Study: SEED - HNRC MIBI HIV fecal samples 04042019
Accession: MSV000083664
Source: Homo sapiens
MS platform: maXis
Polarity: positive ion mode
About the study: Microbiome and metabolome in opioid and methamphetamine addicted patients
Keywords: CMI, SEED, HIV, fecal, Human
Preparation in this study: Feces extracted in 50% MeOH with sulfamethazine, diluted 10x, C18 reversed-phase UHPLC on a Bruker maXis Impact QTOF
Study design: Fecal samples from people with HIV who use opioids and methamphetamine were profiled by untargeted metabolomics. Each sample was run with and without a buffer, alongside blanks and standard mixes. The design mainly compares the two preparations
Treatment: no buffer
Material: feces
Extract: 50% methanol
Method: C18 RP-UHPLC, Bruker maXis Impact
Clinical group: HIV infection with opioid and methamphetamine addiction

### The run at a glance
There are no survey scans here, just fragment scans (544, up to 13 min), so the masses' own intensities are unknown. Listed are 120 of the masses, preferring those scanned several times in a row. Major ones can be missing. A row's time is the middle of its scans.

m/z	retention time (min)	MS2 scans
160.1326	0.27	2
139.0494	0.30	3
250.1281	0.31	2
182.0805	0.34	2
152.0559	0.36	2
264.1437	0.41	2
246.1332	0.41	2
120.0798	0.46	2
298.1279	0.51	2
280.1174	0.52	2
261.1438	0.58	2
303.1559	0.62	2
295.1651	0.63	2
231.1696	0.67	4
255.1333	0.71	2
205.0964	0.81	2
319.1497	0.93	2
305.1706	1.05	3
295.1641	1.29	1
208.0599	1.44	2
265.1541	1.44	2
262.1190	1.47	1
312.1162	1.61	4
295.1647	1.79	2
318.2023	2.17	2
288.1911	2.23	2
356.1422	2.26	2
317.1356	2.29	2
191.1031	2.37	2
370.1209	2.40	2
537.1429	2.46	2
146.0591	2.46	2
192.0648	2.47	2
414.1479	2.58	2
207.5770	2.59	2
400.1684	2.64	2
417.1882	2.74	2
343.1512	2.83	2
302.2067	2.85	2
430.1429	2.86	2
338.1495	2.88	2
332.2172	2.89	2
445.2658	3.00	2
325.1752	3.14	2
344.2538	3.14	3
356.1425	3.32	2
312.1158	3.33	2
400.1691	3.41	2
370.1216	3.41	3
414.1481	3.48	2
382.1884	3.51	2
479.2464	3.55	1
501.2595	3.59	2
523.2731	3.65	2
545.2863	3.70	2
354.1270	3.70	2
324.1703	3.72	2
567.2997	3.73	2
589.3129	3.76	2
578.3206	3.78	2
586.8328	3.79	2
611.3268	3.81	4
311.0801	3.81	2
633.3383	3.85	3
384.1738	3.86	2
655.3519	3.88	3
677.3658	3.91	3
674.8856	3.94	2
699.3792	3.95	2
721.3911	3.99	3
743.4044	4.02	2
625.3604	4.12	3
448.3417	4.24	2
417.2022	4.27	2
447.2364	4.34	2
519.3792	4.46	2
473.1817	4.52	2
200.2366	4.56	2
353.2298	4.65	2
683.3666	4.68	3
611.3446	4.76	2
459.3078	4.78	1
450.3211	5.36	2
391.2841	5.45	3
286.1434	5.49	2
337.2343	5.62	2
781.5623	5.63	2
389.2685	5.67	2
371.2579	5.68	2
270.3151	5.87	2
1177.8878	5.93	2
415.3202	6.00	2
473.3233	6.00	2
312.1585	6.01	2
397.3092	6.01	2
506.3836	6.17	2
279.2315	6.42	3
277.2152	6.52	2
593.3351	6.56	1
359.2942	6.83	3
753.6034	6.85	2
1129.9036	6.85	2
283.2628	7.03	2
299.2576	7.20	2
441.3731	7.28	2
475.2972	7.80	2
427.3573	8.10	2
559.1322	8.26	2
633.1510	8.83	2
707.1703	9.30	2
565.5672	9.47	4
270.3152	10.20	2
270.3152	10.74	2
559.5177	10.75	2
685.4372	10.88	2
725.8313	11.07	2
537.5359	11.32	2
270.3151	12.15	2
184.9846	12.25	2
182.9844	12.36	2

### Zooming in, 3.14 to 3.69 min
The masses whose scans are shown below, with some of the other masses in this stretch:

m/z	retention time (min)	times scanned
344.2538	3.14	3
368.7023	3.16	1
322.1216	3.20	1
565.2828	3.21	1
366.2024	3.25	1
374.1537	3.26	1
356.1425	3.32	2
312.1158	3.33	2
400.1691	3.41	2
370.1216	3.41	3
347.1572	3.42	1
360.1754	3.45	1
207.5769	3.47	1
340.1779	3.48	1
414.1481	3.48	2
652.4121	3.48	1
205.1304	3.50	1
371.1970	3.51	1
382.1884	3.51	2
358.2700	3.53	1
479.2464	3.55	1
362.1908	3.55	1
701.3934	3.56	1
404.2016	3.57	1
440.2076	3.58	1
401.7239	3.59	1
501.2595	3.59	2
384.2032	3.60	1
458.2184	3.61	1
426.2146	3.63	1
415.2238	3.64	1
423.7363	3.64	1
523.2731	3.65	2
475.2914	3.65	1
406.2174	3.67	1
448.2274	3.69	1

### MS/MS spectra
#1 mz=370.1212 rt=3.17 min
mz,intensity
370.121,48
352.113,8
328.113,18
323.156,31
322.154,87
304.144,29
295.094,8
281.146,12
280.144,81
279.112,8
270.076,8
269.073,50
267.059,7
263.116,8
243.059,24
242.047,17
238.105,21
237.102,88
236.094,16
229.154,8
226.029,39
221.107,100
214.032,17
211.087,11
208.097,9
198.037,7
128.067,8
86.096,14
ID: C16H21FN3O4S+ fits the precursor's mass; [M+H]+ of C16H20FN3O4S. Structure not assigned.
Fragment ions: 86.096 C5H12N+ | 198.037 C9H9FNOS+ | 208.097 C8H15FNO4+ | 211.087 C10H12FN2O2+ | 214.032 C9H9FNO2S+ | 236.094 C9H18NO4S+ | 242.047 C10H12NO4S+ | 243.059 C10H12FN2O2S+ | 267.059 C12H12FN2O2S+ | 279.112 C14H16FN2O3+ loss of C2H5NOS | 280.144 C14H19FN3O2+ loss of C2H2O2S | 304.144 C16H19FN3O2+ loss of H2O2S | 322.154 C16H21FN3O3+ loss of OS | 370.121 precursor

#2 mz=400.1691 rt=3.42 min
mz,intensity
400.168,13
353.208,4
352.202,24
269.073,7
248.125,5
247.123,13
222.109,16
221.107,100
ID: Quetiapine Sulfoxide, C21H25N3O3S, [M+H]+, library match (level 2). SMILES c12ccccc1C(N1CCN(CCOCCO)CC1)=Nc1ccccc1[S+]2[O-] Regioisomers cannot be ruled out by MS2.
Fragment ions: 269.073 C15H13N2OS+ | 400.168 precursor

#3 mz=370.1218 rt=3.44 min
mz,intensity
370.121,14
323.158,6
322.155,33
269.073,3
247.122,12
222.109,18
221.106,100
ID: Ion C19H20N3O3S+, likely [M+H]+ of C19H19N3O3S; structure open.
Possible structures for C19H19N3O3S [M+H]+ (probability): O=C(O)CN1CCN(C2=Nc3ccccc3S(=O)c3ccccc32)CC1 (in silico) (0.22) | other (0.78)
Fragment ions: 221.106 C15H13N2+ | 247.122 C17H15N2+ | 370.121 precursor

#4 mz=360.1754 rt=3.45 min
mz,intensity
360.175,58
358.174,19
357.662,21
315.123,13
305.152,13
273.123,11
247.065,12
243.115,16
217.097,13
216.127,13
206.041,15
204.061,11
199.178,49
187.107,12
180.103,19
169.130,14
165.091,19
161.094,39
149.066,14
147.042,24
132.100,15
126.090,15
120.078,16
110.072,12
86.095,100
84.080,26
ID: By mass alone: 126.090 C7H12NO+, 86.095 C5H12N+, 84.080 C5H10N+. Possible markers: 86.095 (leucine or isoleucine immonium), 84.080 (lysine or pipecolate immonium). Formula: undetermined. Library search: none.

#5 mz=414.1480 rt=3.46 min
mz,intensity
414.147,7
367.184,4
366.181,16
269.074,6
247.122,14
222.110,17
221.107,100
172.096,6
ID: Ion C21H24N3O4S+, likely [M+H]+ of C21H23N3O4S; structure open.

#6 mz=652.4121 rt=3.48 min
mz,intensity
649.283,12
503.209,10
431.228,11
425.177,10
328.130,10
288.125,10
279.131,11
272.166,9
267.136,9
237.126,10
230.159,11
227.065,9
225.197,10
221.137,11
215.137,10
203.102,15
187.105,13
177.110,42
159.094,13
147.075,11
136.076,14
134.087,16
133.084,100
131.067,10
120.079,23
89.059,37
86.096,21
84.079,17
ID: Tentative composition C28H62NO15+. Likely class: Organooxygen compounds.
Fragment ions: 89.059 C4H9O2+ | 133.084 C6H13O3+ | 177.110 C8H17O4+ | 221.137 C10H21O5+ | 237.126 C17H17O+ | 267.136 C18H19O2+

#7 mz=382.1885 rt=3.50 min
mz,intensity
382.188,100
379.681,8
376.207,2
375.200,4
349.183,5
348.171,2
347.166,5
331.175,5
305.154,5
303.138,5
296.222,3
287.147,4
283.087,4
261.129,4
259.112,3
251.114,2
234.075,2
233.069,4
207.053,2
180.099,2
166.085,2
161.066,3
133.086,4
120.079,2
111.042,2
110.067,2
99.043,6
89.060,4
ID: By mass alone: 99.043 C5H7O2+, 89.060 C4H9O2+. Possible markers: 89.060 (polyethylene glycol unit). Formula: undetermined. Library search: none.

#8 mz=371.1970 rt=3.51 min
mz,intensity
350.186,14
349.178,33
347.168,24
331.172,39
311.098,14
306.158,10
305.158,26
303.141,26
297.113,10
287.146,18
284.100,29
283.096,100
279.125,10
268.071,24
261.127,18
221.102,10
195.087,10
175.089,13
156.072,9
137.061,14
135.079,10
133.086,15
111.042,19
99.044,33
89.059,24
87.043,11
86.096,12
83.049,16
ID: By mass alone: 133.086 C6H13O3+, 89.059 C4H9O2+, 87.043 C4H7O2+, 86.096 C5H12N+, 83.049 C5H7O+. Possible markers: 89.059 (polyethylene glycol unit). Formula: undetermined. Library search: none.

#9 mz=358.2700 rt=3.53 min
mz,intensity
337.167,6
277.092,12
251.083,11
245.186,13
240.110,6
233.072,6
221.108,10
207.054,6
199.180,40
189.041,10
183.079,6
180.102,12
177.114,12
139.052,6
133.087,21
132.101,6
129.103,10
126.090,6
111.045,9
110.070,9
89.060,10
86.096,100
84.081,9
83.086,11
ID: Tentative composition C18H36N3O4+.
Possible structures for C18H35N3O4 [M+H]+ (probability): Leu-leu-leu, CC(C)CC(N)C(=O)NC(CC(C)C)C(=O)NC(CC(C)C)C(=O)O (0.29) | Ile-Ile-Ile, CCC(C)C(N)C(=O)NC(C(=O)NC(C(=O)O)C(C)CC)C(C)CC (0.04) | Leu-Ile-Ile, CCC(C)C(NC(=O)C(NC(=O)C(N)CC(C)C)C(C)CC)C(=O)O (0.04) | Ile-Ile-Leu, CCC(C)C(N)C(=O)NC(C(=O)NC(CC(C)C)C(=O)O)C(C)CC (0.03) | other (0.60)
Fragment ions: 83.086 C6H11+ | 86.096 C5H12N+ | 110.070 C5H8N3+ | 126.090 C7H12NO+ | 132.101 C6H14NO2+ | 183.079 C13H11O+ | 199.180 C11H23N2O+

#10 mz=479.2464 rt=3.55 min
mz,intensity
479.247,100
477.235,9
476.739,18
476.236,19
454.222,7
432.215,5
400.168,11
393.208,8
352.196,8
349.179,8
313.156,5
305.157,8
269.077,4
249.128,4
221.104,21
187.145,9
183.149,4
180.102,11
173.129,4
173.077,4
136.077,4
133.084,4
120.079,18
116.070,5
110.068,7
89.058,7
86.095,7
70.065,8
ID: By mass alone: 116.070 C5H10NO2+, 70.065 C4H8N+. Possible markers: 70.065 (proline immonium). Formula: undetermined. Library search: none.

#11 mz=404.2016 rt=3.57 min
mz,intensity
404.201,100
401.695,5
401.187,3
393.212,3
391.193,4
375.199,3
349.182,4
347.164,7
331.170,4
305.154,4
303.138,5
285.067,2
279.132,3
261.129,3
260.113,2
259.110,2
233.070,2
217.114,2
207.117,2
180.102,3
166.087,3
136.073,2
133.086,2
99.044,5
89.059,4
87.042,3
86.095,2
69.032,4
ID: By mass alone: 133.086 C6H13O3+, 89.059 C4H9O2+, 86.095 C5H12N+. Possible markers: 133.086 (polyethylene glycol unit), 89.059 (polyethylene glycol unit), 86.095 (leucine or isoleucine immonium). Formula: undetermined. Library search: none.

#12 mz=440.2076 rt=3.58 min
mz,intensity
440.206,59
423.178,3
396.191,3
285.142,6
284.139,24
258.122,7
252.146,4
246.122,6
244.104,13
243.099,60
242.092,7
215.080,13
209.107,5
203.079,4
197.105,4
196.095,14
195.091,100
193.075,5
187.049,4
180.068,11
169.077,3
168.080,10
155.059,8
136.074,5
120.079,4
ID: [M+H]+ of C26H25N5O2; best candidate, uncertain: N#Cc1ccc2[nH]cc(C=CCCN3CCN(c4ccc5oc(C(N)=O)cc5c4)CC3)c2c1. Likely class: Diazinanes.
Possible structures (probability): N#Cc1ccc2[nH]cc(C=CCCN3CCN(c4ccc5oc(C(N)=O)cc5c4)CC3)c2c1 as [M+H]+ (0.67) | N#Cc1ccc2[nH]cc(C(O)CCCN3CCN(c4ccc5oc(C(N)=O)cc5c4)CC3)c2c1 as [M+H-H2O]+ (0.06) | other (0.27)
Fragment ions: 120.079 C8H10N+ | 136.074 C8H10NO+ | 155.059 C10H7N2+ | 168.080 C12H10N+ | 180.068 C12H8N2+• | 187.049 C10H7N2O2+ | 193.075 C13H9N2+ | 195.091 C13H11N2+ | 197.105 C13H13N2+ | 215.080 C12H11N2O2+ | 242.092 C13H12N3O2+ | 243.099 C13H13N3O2+• | 246.122 C13H16N3O2+ | 258.122 C14H16N3O2+ | 440.206 precursor

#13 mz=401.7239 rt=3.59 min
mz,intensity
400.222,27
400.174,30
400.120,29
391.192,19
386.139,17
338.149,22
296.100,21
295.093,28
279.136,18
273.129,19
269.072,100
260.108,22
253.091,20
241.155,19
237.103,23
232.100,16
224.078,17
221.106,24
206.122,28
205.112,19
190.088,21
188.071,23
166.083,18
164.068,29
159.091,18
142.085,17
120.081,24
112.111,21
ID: By mass alone: 159.091 C10H11N2+, 142.085 C7H12NO2+, 112.111 C7H14N+. Possible markers: 159.091 (tryptophan immonium). Formula: undetermined. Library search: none.

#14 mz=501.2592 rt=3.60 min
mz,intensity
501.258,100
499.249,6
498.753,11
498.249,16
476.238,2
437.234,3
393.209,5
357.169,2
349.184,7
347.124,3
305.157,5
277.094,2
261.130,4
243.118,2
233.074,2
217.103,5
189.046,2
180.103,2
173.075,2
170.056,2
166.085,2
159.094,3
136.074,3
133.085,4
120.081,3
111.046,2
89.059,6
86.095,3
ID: By mass alone: 133.085 C6H13O3+, 120.081 C8H10N+, 89.059 C4H9O2+, 86.095 C5H12N+. Possible markers: 133.085 (polyethylene glycol unit), 120.081 (phenylalanine immonium), 89.059 (polyethylene glycol unit). Formula: undetermined. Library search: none.

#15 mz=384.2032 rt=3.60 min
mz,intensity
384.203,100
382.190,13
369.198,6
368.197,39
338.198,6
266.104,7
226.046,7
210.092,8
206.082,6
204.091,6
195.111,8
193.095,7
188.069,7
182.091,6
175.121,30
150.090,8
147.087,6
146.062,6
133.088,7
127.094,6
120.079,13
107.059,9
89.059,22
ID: Tentative composition C23H27N3NaO+. This scan alone may not settle the call.

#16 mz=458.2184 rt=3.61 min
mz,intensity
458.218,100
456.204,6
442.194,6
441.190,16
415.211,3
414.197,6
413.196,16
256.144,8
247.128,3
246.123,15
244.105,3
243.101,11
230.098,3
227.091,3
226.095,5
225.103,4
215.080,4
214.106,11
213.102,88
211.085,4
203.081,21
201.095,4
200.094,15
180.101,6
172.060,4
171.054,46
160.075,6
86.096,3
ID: Tentatively N#Cc1cc2c(CCCCN3CCN(c4ccc5oc(C(N)=O)cc5c4)CC3)c[nH]c2cc1O or a related isomer (C26H27N5O3, [M+H]+). Likely class: Diazinanes.
Possible structures for C26H27N5O3 [M+H]+ (probability): N#Cc1cc2c(CCCCN3CCN(c4ccc5oc(C(N)=O)cc5c4)CC3)c[nH]c2cc1O (0.24) | N#Cc1cc(O)c2[nH]cc(CCCCN3CCN(c4ccc5oc(C(N)=O)cc5c4)CC3)c2c1 (in silico) (0.07) | other (0.69)
Fragment ions: 160.075 C10H10NO+ | 171.054 C10H7N2O+ | 180.101 C10H14NO2+ | 200.094 C12H12N2O+• | 203.081 C11H11N2O2+ | 211.085 C13H11N2O+ | 213.102 C13H13N2O+ | 215.080 C12H11N2O2+ | 226.095 C13H12N3O+ | 243.101 C15H15O3+ | 246.123 C15H18O3+• | 413.196 C25H25N4O2+ loss of CH3NO | 441.190 C26H25N4O3+ loss of NH3 | 458.218 precursor

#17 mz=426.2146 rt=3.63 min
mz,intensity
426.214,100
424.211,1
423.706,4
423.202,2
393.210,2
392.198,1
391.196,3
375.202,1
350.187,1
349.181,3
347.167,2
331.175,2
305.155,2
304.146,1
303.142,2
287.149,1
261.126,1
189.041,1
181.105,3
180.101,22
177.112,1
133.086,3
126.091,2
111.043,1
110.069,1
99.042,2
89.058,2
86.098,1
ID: By mass alone: 133.086 C6H13O3+, 126.091 C7H12NO+, 89.058 C4H9O2+. Formula: undetermined. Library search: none.

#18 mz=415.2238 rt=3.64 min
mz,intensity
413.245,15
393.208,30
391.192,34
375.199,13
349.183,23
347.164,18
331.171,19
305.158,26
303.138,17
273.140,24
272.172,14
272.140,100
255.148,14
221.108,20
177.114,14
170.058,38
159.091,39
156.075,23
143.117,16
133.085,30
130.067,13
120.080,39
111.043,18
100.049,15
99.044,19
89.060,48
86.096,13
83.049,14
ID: Tentative composition C23H31N2O5+. This scan alone may not settle the call.
Possible structures for C23H30N2O5 [M+H]+ (probability): COc1cc(CCC(=O)NCCCCNC(=O)CCc2ccc(O)cc2)ccc1O (in silico) (0.12) | other (0.88)
Fragment ions: 83.049 C5H7O+ | 86.096 C5H12N+ | 111.043 C6H7O2+ | 120.080 C8H10N+ | 143.117 C7H15N2O+ | 159.091 C10H11N2+ | 170.058 C11H8NO+ | 255.148 C16H19N2O+ | 272.140 C20H18N+

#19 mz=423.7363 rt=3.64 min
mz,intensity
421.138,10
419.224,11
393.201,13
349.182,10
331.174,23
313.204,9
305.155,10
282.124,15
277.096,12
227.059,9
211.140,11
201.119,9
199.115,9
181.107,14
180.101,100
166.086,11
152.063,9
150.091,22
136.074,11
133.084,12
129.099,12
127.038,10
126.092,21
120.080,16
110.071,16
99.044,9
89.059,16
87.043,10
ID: By mass alone: 166.086 C9H12NO2+, 150.091 C9H12NO+, 127.038 C6H7O3+, 120.080 C8H10N+, 99.044 C5H7O2+, 89.059 C4H9O2+, 87.043 C4H7O2+. Possible markers: 120.080 (phenylalanine immonium), 89.059 (polyethylene glycol unit). Formula: undetermined. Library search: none.

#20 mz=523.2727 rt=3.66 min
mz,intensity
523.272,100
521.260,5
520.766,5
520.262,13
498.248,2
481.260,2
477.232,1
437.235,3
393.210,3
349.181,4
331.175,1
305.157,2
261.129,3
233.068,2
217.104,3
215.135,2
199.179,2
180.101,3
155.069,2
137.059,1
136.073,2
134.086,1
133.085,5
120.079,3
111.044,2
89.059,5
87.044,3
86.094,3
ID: Losses from the precursor: C2H2O to 481.260. By mass alone: 155.069 C8H11O3+, 137.059 C8H9O2+, 133.085 C6H13O3+, 120.079 C8H10N+, 111.044 C6H7O2+, 89.059 C4H9O2+, 87.044 C4H7O2+. Possible markers: 133.085 (polyethylene glycol unit), 120.079 (phenylalanine immonium), 89.059 (polyethylene glycol unit). Formula: undetermined. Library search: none.

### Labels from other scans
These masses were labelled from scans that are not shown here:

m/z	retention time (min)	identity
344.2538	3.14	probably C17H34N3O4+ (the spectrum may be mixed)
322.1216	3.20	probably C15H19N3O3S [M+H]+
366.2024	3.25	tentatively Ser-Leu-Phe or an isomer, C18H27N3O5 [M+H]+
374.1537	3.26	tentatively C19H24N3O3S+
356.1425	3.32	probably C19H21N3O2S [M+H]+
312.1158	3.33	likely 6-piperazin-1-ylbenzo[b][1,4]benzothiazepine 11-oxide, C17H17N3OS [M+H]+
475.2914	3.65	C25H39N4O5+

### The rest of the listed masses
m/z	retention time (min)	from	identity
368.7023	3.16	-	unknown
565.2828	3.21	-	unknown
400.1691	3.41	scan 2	putatively Quetiapine Sulfoxide, C21H25N3O3S [M+H]+
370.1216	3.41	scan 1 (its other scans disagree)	probably C16H20FN3O4S [M+H]+
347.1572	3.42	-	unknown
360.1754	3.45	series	likely an ethoxylated polymer, one of a series 44.026 Da apart in neutral mass
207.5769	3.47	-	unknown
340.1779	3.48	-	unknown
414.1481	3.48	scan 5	probably C21H23N3O4S [M+H]+
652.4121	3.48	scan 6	tentatively C28H62NO15+
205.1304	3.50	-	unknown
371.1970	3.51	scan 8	unknown
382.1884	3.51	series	likely an ethoxylated polymer, one of a series 44.026 Da apart in neutral mass
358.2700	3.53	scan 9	tentatively C18H36N3O4+
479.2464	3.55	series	likely an ethoxylated polymer, one of a series 44.026 Da apart in neutral mass
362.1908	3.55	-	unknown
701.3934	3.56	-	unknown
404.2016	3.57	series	likely an ethoxylated polymer, one of a series 44.026 Da apart in neutral mass
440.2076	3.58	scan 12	tentatively N#Cc1ccc2[nH]cc(C=CCCN3CCN(c4ccc5oc(C(N)=O)cc5c4)CC3)c2c1, C26H25N5O2 [M+H]+
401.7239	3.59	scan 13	unknown
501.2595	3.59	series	likely an ethoxylated polymer, one of a series 44.026 Da apart in neutral mass
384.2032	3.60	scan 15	tentatively C23H27N3NaO+
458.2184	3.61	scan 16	tentatively N#Cc1cc2c(CCCCN3CCN(c4ccc5oc(C(N)=O)cc5c4)CC3)c[nH]c2cc1O or an isomer, C26H27N5O3 [M+H]+
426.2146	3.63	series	likely an ethoxylated polymer, one of a series 44.026 Da apart in neutral mass
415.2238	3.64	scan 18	tentatively C23H31N2O5+
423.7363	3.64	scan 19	unknown
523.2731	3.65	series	likely an ethoxylated polymer, one of a series 44.026 Da apart in neutral mass
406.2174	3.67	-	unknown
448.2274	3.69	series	likely an ethoxylated polymer, one of a series 44.026 Da apart in neutral mass